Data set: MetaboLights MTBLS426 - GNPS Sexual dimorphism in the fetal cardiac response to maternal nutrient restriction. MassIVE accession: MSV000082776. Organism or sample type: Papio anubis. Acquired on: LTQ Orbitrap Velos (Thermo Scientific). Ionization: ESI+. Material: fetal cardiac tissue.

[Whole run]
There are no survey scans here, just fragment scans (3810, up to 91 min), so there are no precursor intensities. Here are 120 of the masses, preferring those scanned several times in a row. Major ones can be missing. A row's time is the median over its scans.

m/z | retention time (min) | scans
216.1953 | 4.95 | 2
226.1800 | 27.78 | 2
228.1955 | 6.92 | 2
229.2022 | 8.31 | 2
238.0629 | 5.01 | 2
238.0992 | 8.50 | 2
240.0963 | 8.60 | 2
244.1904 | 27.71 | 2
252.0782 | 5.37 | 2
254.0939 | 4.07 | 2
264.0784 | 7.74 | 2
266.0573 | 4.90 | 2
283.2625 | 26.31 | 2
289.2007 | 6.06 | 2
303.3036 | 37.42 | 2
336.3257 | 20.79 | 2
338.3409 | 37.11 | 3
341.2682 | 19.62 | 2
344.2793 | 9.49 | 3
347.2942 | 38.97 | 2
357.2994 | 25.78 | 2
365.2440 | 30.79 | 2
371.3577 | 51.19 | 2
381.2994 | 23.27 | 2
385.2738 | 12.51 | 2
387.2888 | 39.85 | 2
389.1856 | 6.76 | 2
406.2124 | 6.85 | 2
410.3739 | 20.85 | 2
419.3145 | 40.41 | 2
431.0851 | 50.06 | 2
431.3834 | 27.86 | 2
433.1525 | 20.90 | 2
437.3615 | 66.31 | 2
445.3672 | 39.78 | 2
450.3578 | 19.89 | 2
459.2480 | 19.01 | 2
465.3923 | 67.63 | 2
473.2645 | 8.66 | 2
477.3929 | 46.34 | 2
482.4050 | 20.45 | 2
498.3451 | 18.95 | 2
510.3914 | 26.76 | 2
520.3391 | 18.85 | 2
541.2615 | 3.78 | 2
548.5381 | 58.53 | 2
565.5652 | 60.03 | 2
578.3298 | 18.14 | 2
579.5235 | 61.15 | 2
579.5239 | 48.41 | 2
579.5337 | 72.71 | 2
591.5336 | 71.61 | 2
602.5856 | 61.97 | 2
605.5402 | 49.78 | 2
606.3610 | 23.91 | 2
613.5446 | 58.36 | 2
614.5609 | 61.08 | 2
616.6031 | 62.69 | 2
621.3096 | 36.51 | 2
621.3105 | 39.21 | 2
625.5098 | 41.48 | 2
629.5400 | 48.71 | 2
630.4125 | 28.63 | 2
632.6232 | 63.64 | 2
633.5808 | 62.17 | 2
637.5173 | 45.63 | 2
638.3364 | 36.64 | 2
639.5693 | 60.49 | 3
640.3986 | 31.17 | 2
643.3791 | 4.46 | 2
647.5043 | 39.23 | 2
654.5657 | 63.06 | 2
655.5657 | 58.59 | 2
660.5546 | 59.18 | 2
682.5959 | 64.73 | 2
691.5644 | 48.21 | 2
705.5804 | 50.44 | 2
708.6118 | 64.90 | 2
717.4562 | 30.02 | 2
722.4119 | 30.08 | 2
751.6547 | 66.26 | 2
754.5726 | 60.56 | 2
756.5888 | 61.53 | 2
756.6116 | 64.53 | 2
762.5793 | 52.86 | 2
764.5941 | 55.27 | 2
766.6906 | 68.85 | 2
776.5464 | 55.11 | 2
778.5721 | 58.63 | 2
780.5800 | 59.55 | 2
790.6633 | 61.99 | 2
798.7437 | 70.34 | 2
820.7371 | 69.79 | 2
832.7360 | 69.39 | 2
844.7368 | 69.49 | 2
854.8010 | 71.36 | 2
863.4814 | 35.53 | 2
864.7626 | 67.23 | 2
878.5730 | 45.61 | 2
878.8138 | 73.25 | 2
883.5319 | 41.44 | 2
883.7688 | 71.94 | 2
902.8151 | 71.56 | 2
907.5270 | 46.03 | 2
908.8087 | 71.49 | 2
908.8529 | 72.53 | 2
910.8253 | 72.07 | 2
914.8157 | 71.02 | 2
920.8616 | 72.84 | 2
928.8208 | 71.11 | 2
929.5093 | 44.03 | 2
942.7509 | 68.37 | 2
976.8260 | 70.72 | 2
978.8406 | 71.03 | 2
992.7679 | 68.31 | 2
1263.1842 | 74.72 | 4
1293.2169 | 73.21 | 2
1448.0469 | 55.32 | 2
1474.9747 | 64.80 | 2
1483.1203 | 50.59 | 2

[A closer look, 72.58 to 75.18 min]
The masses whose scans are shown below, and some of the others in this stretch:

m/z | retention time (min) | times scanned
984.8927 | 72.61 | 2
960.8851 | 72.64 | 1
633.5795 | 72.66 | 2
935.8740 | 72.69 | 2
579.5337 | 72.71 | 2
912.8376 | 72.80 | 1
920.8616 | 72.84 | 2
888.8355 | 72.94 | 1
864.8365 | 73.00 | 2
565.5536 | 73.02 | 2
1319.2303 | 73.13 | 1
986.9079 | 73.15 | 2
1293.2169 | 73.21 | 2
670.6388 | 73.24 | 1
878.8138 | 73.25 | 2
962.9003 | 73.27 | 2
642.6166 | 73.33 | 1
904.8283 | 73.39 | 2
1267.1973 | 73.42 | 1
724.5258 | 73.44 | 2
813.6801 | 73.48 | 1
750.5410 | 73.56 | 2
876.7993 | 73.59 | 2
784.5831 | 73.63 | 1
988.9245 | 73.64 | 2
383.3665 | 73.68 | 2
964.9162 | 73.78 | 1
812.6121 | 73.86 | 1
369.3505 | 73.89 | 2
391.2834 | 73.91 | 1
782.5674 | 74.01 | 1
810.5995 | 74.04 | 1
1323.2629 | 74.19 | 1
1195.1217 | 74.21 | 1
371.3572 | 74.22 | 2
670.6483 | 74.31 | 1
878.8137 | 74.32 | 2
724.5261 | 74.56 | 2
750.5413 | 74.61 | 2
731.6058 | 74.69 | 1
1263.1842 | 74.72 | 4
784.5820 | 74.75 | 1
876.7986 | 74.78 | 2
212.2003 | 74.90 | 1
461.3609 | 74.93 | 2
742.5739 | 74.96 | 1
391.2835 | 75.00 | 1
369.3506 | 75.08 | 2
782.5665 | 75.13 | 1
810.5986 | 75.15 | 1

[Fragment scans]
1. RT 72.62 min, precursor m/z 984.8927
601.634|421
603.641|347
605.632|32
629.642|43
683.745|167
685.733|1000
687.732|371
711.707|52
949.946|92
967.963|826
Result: Assigned product ions: 683.745 C49H95+, 603.641 C42H83O+. Ion formula probably C63H118NO6+.

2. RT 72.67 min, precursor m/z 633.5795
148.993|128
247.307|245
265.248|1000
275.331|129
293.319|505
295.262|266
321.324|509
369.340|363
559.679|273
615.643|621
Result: Ion formula probably C41H77O4+. This scan alone may not settle the call. Some main peaks are unassigned, so the spectrum may be mixed.

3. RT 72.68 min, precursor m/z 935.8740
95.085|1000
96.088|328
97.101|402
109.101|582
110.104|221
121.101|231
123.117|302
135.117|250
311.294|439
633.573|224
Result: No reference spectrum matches. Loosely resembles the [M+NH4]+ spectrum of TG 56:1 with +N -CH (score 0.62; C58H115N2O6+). No confident formula. Low-mass fragments fit 135.117 C10H15+, 123.117 C9H15+, 109.101 C8H13+, 97.101 C7H13+, 95.085 C7H11+.

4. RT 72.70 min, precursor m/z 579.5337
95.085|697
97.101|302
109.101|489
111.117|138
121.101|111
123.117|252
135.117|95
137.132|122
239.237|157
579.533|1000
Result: Fragment formulas: 109.101 C8H13+, 97.101 C7H13+, 95.085 C7H11+. Ion formula probably C37H71O4+.

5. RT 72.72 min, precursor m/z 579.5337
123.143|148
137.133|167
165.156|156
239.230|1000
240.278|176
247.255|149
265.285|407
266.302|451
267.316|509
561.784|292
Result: The ion is C37H71O4+. This scan alone may not settle the call. Some main peaks are unassigned, so the spectrum may be mixed.

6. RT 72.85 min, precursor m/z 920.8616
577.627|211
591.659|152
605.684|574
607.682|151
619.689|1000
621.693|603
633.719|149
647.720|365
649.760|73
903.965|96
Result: Assigned product ions: 621.693 C43H89O+, 577.627 C40H81O+. Ion formula probably C58H114NO6+.

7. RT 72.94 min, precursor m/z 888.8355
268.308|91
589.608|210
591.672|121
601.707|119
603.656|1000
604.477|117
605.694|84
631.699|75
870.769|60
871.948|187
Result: Ion formula probably C57H110NO5+. This scan alone may not settle the call.

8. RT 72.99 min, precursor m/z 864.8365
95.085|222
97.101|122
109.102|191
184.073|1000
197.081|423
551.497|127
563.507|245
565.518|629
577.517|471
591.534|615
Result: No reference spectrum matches. No confident formula. Low-mass fragments fit 109.102 C8H13+, 97.101 C7H13+, 95.085 C7H11+.

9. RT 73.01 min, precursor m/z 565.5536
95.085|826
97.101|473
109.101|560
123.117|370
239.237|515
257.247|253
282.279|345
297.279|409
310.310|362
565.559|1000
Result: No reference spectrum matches. Tentative formulas, best first: C37H73O3+ 0.56. The first would be C37H72O3 as [M+H]+. If C37H73O3+: assigned ions: 297.279 C19H37O2+, 239.237 C16H31O+, 123.117 C9H15+, 109.101 C8H13+, 97.101 C7H13+, 95.085 C7H11+.

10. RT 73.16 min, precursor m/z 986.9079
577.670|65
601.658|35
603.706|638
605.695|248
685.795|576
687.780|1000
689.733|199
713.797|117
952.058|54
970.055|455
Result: Ion formula probably C63H120NO6+.

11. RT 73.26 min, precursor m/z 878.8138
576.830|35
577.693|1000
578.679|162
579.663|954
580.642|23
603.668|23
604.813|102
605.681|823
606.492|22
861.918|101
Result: The ion is C55H108NO6+. This scan alone may not settle the call.

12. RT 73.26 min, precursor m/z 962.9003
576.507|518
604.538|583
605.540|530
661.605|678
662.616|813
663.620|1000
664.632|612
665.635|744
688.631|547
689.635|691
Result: Ion formula probably C61H118NO6+. The selected precursor is its M+2 isotope peak.

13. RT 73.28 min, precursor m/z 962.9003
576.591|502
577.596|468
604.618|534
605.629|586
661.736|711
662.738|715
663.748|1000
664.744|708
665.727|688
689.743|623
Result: The ion is C61H118NO6+. The selected precursor is its M+2 isotope peak.

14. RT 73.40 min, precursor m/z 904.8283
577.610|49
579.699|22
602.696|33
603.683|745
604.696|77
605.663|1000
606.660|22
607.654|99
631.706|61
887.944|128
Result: The ion is C57H110NO6+. This scan alone may not settle the call.

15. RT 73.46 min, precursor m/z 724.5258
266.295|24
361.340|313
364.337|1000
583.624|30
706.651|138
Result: The ion is C41H75NO7P+. This scan alone may not settle the call.

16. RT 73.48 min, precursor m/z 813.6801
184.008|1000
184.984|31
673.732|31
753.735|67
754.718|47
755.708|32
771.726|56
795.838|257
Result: Tentatively the lipid SM 42:2;O2 (C47H93N2O6P, [M+H]+). This scan alone may not settle the call.

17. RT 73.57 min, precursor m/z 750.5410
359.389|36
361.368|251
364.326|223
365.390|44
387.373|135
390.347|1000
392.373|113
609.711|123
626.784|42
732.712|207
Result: The ion is C43H77NO7P+. Class: Glycerophospholipids. This scan alone may not settle the call.

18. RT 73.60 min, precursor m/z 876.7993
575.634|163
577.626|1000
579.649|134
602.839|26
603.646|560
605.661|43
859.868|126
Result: Fragment formulas: 605.661 C42H85O+, 603.646 C42H83O+, 577.626 C40H81O+. Ion formula probably C55H106NO6+.

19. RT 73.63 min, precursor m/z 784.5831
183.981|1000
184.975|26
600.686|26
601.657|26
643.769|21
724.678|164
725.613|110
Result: Ion formula probably C44H83NO8P+.

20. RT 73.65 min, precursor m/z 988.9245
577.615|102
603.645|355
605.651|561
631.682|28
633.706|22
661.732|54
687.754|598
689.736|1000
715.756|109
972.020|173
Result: Ion formula probably C63H122NO6+.

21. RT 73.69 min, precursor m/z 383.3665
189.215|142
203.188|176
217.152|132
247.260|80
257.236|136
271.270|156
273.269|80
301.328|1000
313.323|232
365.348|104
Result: The ion is C28H47+. This scan alone may not settle the call. Some main peaks are unassigned, so the spectrum may be mixed.

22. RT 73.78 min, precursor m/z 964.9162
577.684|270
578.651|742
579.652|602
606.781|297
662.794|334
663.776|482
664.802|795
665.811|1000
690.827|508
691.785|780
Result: Ion formula probably C61H120NO6+. The selected precursor is its M+2 isotope peak.

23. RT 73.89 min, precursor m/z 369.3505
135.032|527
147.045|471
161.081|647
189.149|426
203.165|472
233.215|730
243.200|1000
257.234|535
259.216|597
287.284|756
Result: The ion is C27H45+. This scan alone may not settle the call. Some main peaks are unassigned, so the spectrum may be mixed.

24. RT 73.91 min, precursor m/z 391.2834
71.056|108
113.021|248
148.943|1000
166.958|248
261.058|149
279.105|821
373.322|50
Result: Ion formula probably C24H39O4+. This scan alone may not settle the call. Some main peaks are unassigned, so the spectrum may be mixed.

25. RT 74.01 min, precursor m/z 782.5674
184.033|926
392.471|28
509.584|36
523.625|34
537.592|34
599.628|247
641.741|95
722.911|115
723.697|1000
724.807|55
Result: Ion formula probably C44H81NO8P+. Some main peaks are unassigned, so the spectrum may be mixed.

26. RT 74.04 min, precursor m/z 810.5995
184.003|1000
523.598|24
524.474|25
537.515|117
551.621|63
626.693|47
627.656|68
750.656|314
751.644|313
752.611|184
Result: Likely the lipid PC 38:4 (C46H84NO8P, [M+H]+).

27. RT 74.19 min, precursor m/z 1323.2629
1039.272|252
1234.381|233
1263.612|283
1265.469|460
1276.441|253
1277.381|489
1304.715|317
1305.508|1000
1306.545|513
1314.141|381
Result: Ion formula probably C90H164NO4+. This ion alone may not settle the call.

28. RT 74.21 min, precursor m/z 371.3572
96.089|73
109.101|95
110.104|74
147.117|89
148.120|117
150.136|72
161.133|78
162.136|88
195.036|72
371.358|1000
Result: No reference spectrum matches. No confident formula. Low-mass fragments fit 161.133 C12H17+, 147.117 C11H15+, 109.101 C8H13+.

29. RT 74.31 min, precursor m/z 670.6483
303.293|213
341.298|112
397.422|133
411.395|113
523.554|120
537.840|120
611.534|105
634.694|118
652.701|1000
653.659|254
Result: Ion formula probably C45H84NO2+. This scan alone may not settle the call. Some main peaks are unassigned, so the spectrum may be mixed.

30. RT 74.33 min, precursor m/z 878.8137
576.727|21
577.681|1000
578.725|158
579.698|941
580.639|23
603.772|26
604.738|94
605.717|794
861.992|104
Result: The ion is C55H108NO6+. This scan alone may not settle the call.

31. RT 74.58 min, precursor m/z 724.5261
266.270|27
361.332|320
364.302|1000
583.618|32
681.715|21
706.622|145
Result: The ion is C41H75NO7P+. Class: Glycerophospholipids. This scan alone may not settle the call.

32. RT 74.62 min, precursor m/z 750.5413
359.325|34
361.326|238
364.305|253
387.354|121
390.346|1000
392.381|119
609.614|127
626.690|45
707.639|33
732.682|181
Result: The ion is C43H77NO7P+. This scan alone may not settle the call.

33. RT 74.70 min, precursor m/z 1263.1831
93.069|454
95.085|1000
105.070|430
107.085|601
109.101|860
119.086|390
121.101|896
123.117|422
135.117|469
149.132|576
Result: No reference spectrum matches. No confident formula. Low-mass fragments fit 149.132 C11H17+, 121.101 C9H13+, 109.101 C8H13+, 107.085 C8H11+, 95.085 C7H11+.

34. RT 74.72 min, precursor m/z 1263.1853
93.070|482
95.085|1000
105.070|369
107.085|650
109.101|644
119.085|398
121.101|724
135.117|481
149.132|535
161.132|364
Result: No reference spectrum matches. No confident formula. Low-mass fragments fit 149.132 C11H17+, 121.101 C9H13+, 109.101 C8H13+, 107.085 C8H11+, 95.085 C7H11+.

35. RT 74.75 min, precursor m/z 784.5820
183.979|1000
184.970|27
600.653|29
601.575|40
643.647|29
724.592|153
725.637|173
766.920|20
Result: Likely the lipid PC 36:3 (C44H82NO8P, [M+H]+).

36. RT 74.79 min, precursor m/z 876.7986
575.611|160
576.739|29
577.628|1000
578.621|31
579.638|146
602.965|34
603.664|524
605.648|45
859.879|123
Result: Peaks explained: 577.628 C40H81O+, 575.611 C40H79O+. Ion formula probably C55H106NO6+.

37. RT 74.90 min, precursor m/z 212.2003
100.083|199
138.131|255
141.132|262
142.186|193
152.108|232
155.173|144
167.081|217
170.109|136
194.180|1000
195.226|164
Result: Ion formula probably C13H26NO+. Some main peaks are unassigned, so the spectrum may be mixed.

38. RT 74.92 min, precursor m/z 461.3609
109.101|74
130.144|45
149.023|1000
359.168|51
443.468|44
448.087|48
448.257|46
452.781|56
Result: Assigned ions: 149.023 C8H5O3+, 109.101 C8H13+. Ion formula probably C29H49O4+. Class: Benzene and substituted derivatives.
Chance of each structure for C29H48O4 [M+H]+:
1-O-decyl 2-O-undecyl benzene-1,2-dicarboxylate, CCCCCCCCCCCOC(=O)c1ccccc1C(=O)OCCCCCCCCCC 0.17
1-O-decyl 2-O-(9-methyldecyl) benzene-1,2-dicarboxylate, CCCCCCCCCCOC(=O)c1ccccc1C(=O)OCCCCCCCCC(C)C 0.06
1-O-hexadecyl 2-O-(3-methylbutyl) benzene-1,2-dicarboxylate, CCCCCCCCCCCCCCCCOC(=O)c1ccccc1C(=O)OCCC(C)C 0.05
2-O-hexan-3-yl 1-O-pentadecyl benzene-1,2-dicarboxylate, CCCCCCCCCCCCCCCOC(=O)c1ccccc1C(=O)OC(CC)CCC 0.04
2-O-(8-methylnonyl) 1-O-undecyl benzene-1,2-dicarboxylate, CCCCCCCCCCCOC(=O)c1ccccc1C(=O)OCCCCCCCC(C)C 0.04
none of these 0.64

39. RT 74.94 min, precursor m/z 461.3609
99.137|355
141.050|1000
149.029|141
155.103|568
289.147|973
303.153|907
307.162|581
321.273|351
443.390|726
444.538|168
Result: Ion formula probably C29H49O4+. This scan alone may not settle the call. Some main peaks are unassigned, so the spectrum may be mixed.

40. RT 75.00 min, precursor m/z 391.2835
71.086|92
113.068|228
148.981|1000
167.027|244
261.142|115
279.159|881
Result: Ion formula probably C24H39O4+. This scan alone may not settle the call. Some main peaks are unassigned, so the spectrum may be mixed.

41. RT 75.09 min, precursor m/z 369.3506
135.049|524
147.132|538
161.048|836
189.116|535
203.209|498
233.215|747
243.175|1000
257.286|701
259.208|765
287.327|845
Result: The ion is C27H45+. This scan alone may not settle the call. Some main peaks are unassigned, so the spectrum may be mixed.

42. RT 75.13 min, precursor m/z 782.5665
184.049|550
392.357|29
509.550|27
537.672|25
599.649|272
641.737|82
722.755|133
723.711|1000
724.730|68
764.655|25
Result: Ion formula probably C44H81NO8P+. Some main peaks are unassigned, so the spectrum may be mixed.

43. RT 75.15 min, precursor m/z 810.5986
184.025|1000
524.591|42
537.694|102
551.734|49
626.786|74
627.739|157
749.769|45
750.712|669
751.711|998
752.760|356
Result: Likely the lipid PC 38:4 (C46H84NO8P, [M+H]+). Some main peaks are unassigned, so the spectrum may be mixed.

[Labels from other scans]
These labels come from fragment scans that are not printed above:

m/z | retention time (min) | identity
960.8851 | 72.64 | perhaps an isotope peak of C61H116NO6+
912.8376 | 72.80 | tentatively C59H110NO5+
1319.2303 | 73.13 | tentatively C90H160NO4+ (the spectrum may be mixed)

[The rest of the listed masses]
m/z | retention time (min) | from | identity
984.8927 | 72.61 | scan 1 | tentatively C63H118NO6+
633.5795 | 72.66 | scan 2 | tentatively C41H77O4+ (the spectrum may be mixed)
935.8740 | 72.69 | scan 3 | unknown
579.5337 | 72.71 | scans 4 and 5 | tentatively C37H71O4+
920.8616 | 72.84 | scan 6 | tentatively C58H114NO6+
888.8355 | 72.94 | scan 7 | tentatively C57H110NO5+
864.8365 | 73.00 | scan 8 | unknown
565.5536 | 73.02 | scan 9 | unknown
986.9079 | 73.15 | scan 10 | tentatively C63H120NO6+
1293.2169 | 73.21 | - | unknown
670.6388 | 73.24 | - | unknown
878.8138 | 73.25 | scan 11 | probably C55H108NO6+
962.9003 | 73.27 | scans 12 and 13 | perhaps an isotope peak of C61H118NO6+
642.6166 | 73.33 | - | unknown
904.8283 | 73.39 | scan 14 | probably C57H110NO6+
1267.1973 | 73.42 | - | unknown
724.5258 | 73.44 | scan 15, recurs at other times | probably C41H75NO7P+ (perhaps background, or a peak's tail)
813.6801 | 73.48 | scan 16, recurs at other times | tentatively SM 42:2;O2, C47H93N2O6P [M+H]+ (perhaps background, or a peak's tail)
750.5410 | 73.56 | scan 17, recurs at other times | probably C43H77NO7P+ (perhaps background, or a peak's tail)
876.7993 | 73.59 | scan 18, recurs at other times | tentatively C55H106NO6+ (perhaps background, or a peak's tail)
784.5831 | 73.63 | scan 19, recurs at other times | tentatively C44H83NO8P+ (perhaps background, or a peak's tail)
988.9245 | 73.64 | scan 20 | tentatively C63H122NO6+
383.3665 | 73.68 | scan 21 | probably C28H47+ (the spectrum may be mixed)
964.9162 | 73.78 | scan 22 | perhaps an isotope peak of C61H120NO6+
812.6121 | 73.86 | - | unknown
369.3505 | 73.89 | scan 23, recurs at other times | probably C27H45+ (the spectrum may be mixed) (perhaps background, or a peak's tail)
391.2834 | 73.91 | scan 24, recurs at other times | tentatively C24H39O4+ (the spectrum may be mixed) (perhaps background, or a peak's tail)
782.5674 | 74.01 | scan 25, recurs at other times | tentatively C44H81NO8P+ (the spectrum may be mixed) (perhaps background, or a peak's tail)
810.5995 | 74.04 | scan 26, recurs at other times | likely PC 38:4, C46H84NO8P [M+H]+ (perhaps background, or a peak's tail)
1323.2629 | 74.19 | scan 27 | tentatively C90H164NO4+
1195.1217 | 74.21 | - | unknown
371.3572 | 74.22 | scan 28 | unknown
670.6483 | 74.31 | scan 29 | tentatively C45H84NO2+ (the spectrum may be mixed)
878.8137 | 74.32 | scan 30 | probably C55H108NO6+
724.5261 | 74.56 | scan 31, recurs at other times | probably C41H75NO7P+ (perhaps background, or a peak's tail)
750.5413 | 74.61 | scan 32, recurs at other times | probably C43H77NO7P+ (perhaps background, or a peak's tail)
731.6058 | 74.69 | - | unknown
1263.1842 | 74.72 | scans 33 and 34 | unknown
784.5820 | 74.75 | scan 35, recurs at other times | likely PC 36:3, C44H82NO8P [M+H]+ (perhaps background, or a peak's tail)
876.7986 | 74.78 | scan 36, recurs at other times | tentatively C55H106NO6+ (perhaps background, or a peak's tail)
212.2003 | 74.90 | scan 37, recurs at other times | tentatively C13H26NO+ (the spectrum may be mixed) (perhaps background, or a peak's tail)
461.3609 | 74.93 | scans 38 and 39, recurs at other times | tentatively C29H49O4+ (perhaps background, or a peak's tail)
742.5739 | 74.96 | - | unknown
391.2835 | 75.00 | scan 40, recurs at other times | tentatively C24H39O4+ (the spectrum may be mixed) (perhaps background, or a peak's tail)
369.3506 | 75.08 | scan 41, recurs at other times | probably C27H45+ (the spectrum may be mixed) (perhaps background, or a peak's tail)
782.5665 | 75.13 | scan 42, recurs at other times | tentatively C44H81NO8P+ (the spectrum may be mixed) (perhaps background, or a peak's tail)
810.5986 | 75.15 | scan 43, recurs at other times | likely PC 38:4, C46H84NO8P [M+H]+ (the spectrum may be mixed) (perhaps background, or a peak's tail)